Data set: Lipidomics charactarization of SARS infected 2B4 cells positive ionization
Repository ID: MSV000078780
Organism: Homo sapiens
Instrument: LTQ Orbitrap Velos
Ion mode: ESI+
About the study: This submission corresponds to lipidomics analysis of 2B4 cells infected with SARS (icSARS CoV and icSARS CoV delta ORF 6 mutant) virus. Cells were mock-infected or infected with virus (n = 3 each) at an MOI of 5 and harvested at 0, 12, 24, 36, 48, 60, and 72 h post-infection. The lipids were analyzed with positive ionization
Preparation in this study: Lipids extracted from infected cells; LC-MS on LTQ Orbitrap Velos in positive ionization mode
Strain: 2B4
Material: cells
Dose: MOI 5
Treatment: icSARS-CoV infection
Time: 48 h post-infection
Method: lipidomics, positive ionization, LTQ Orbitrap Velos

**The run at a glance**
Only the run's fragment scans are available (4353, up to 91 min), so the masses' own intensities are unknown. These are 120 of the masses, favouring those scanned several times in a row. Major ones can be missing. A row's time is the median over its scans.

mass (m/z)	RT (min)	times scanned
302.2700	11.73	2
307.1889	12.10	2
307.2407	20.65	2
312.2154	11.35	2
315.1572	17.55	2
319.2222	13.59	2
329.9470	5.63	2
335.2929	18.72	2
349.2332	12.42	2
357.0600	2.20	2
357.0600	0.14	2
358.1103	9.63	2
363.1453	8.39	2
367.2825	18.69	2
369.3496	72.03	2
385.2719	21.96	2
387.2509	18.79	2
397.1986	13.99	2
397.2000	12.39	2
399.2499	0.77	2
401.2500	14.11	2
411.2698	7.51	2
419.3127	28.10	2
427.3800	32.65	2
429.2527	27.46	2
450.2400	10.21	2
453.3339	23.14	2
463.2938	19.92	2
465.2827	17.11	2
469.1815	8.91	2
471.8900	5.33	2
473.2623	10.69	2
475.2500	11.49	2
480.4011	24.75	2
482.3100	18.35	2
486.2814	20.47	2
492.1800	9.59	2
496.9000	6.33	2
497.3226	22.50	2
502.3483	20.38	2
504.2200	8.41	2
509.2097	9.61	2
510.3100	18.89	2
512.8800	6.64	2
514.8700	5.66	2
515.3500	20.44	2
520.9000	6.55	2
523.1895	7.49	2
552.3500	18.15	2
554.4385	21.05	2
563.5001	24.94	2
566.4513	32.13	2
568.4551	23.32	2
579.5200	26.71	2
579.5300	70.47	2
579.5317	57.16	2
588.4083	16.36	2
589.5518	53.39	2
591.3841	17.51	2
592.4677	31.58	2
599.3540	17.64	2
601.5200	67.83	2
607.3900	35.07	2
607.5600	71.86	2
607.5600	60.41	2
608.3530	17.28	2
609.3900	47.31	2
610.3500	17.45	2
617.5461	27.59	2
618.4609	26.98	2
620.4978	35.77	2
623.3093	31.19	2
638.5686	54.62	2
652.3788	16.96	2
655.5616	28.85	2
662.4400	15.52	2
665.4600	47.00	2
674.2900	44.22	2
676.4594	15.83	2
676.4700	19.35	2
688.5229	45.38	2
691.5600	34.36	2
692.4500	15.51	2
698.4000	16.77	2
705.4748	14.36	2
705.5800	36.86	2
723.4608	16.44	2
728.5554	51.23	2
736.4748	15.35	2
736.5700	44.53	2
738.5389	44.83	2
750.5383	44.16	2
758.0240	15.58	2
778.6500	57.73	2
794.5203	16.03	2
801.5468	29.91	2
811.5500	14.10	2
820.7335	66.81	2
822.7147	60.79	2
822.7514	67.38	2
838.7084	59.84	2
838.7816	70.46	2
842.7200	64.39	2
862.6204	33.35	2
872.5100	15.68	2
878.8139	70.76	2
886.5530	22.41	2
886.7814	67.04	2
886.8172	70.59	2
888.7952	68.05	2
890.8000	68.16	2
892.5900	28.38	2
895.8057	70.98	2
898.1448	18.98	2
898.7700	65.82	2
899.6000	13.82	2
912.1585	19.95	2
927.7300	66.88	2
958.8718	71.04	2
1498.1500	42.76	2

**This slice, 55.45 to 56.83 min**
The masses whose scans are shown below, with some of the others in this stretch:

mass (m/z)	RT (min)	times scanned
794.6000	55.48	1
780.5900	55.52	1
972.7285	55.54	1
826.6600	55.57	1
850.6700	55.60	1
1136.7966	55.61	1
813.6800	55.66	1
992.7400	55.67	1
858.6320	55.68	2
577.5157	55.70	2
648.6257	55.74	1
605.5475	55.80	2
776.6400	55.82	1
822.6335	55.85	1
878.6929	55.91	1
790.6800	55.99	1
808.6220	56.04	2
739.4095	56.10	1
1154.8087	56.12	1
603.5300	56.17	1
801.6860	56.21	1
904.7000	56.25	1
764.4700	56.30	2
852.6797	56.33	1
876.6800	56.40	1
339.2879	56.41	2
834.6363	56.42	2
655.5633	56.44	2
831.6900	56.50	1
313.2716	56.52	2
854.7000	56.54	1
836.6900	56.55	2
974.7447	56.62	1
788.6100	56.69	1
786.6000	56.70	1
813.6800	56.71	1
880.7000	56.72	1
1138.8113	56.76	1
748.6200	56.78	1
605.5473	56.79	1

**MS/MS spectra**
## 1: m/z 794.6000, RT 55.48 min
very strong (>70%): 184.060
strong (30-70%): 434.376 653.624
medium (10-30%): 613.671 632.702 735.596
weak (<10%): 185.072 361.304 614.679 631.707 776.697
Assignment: Ion C46H85NO7P+, likely [M+H]+ of C46H84NO7P; structure open. A better scan would help confirm this. (p = 0.71)

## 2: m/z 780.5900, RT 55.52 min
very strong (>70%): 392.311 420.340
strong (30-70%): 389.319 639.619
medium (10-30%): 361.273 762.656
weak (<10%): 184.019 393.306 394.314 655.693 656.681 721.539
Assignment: Ion formula probably C45H83NO7P+. A better scan would help confirm this.

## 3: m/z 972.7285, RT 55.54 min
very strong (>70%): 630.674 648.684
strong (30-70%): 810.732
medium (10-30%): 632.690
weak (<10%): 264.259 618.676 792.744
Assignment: Ion formula C54H102NO13+; adduct and structure open. A better scan would help confirm this.

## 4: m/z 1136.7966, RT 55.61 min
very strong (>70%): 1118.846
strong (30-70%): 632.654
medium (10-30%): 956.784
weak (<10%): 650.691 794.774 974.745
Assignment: Ion formula probably C60H114NO18+. A better scan would help confirm this. Some main peaks are unassigned, so the spectrum may be mixed.

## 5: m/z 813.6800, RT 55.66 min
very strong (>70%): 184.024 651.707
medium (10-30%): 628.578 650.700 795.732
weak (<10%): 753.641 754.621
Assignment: Ion formula probably C47H94N2O6P+. A better scan would help confirm this. (p = 0.69)

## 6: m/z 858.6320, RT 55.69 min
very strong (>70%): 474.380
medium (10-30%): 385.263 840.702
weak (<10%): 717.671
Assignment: Ion formula C51H89NO7P+; adduct and structure open. (p = 0.95) Likely class: Glycerophospholipids. A better scan would help confirm this.

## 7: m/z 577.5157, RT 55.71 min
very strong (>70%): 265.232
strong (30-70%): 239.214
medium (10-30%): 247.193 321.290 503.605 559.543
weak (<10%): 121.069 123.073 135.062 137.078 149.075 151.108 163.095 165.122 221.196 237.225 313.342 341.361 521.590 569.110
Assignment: Ion formula C37H69O4+; adduct and structure open. A better scan would help confirm this.

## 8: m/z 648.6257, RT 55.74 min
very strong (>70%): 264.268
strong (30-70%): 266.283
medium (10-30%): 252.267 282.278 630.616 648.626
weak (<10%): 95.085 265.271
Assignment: The fragments point to ceramide: Cer 18:1;O2/24:1, C42H81NO3, [M+H]+. Double-bond positions are not determined.

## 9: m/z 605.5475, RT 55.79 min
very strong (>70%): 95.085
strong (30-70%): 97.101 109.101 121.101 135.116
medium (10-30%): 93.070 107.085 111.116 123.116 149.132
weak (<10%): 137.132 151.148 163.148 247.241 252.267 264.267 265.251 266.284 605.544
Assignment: Ion formula C39H73O4+; adduct and structure open. (p = 1.00) Likely class: Glycerolipids.

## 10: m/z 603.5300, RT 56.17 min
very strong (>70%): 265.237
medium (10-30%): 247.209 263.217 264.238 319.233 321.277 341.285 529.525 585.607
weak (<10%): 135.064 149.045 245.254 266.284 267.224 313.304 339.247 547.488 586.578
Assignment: Ion formula C39H71O4+; adduct and structure open. A better scan would help confirm this. Some main peaks are unassigned, so the spectrum may be mixed.

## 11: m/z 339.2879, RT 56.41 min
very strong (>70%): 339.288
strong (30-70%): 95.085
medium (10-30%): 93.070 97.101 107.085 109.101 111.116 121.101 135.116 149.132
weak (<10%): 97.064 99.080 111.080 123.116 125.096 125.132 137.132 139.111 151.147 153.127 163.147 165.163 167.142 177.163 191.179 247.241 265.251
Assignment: Ion formula C21H39O3+; adduct and structure open. (p = 1.00)

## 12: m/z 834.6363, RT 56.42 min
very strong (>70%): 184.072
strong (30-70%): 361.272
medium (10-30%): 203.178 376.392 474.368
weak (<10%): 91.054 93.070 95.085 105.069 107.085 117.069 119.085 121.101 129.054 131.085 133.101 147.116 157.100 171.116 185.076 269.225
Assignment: Ion formula C49H89NO7P+; adduct and structure open. (p = 0.93) Likely class: Glycerophospholipids.

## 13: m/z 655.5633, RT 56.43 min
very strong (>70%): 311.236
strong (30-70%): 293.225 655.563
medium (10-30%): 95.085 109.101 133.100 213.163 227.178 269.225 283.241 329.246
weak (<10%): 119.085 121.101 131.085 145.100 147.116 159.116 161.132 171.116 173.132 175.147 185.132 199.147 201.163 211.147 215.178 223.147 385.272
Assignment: Ion formula C43H75O4+; adduct and structure open. (p = 0.99) Likely class: Glycerolipids.

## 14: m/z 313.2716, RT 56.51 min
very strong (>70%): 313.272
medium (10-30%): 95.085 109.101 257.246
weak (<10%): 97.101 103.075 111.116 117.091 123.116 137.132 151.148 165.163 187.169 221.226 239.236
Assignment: Ion formula C19H37O3+; adduct and structure open. (p = 1.00) Likely class: Glycerolipids.

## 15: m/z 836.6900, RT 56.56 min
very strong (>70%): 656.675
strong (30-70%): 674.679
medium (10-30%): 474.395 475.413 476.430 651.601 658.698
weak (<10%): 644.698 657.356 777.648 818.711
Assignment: Ion formula C50H94NO8+; adduct and structure open. A better scan would help confirm this.

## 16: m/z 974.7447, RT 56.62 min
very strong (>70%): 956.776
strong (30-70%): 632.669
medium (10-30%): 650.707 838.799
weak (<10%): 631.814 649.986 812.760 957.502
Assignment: Ion formula probably C54H104NO13+. A better scan would help confirm this. Some main peaks are unassigned, so the spectrum may be mixed.

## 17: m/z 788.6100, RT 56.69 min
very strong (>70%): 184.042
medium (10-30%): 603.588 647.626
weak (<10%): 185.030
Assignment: Ion formula probably C44H87NO8P+. A better scan would help confirm this. (p = 0.77)

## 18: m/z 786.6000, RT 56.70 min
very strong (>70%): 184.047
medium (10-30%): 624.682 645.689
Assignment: Ion formula probably C44H85NO8P+. A better scan would help confirm this.

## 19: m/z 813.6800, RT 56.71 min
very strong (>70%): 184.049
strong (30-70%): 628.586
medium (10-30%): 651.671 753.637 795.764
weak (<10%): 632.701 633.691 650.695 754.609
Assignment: Ion C47H94N2O6P+, likely [M+H]+ of C47H93N2O6P; structure open. (p = 0.78) Likely class: Sphingolipids. A better scan would help confirm this.

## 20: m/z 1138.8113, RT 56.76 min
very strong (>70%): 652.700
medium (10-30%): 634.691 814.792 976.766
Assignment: Ion formula probably C60H116NO18+. A better scan would help confirm this.

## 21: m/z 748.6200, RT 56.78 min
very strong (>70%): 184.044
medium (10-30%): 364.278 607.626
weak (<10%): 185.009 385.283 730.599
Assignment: Ion formula probably C42H87NO7P+. A better scan would help confirm this.

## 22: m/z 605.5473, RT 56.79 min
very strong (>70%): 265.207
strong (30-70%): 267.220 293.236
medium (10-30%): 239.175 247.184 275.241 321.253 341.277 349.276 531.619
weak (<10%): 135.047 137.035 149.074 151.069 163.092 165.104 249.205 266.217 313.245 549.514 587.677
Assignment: Ion formula probably C39H73O4+.

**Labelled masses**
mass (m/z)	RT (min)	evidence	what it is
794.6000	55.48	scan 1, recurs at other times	probably C46H84NO7P [M+H]+ (perhaps background, or a peak's tail)
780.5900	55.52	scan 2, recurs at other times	tentatively C45H83NO7P+ (perhaps background, or a peak's tail)
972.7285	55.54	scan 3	probably C54H102NO13+
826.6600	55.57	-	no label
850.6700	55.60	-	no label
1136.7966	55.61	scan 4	tentatively C60H114NO18+ (the spectrum may be mixed)
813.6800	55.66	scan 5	tentatively C47H94N2O6P+
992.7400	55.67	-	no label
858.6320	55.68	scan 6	probably C51H89NO7P+
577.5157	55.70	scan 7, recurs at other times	probably C37H69O4+ (perhaps background, or a peak's tail)
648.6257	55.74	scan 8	Cer 18:1;O2/24:1, C42H81NO3 [M+H]+
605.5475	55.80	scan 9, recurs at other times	C39H73O4+ (perhaps background, or a peak's tail)
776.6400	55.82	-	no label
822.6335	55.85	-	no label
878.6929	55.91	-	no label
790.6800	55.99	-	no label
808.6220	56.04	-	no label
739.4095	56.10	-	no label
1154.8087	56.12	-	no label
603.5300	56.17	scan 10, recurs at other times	probably C39H71O4+ (the spectrum may be mixed) (perhaps background, or a peak's tail)
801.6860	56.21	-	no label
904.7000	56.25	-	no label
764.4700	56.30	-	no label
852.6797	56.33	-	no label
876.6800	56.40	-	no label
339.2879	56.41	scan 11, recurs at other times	C21H39O3+ (perhaps background, or a peak's tail)
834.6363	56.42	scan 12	C49H89NO7P+
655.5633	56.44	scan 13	C43H75O4+
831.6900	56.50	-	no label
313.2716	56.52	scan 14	C19H37O3+
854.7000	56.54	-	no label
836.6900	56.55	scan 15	probably C50H94NO8+
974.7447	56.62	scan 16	tentatively C54H104NO13+ (the spectrum may be mixed)
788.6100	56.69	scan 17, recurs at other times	tentatively C44H87NO8P+ (perhaps background, or a peak's tail)
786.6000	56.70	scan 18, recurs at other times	tentatively C44H85NO8P+ (perhaps background, or a peak's tail)
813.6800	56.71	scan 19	probably C47H93N2O6P [M+H]+
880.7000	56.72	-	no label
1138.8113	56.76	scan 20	tentatively C60H116NO18+
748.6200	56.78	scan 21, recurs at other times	tentatively C42H87NO7P+ (perhaps background, or a peak's tail)
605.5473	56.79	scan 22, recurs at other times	tentatively C39H73O4+ (perhaps background, or a peak's tail)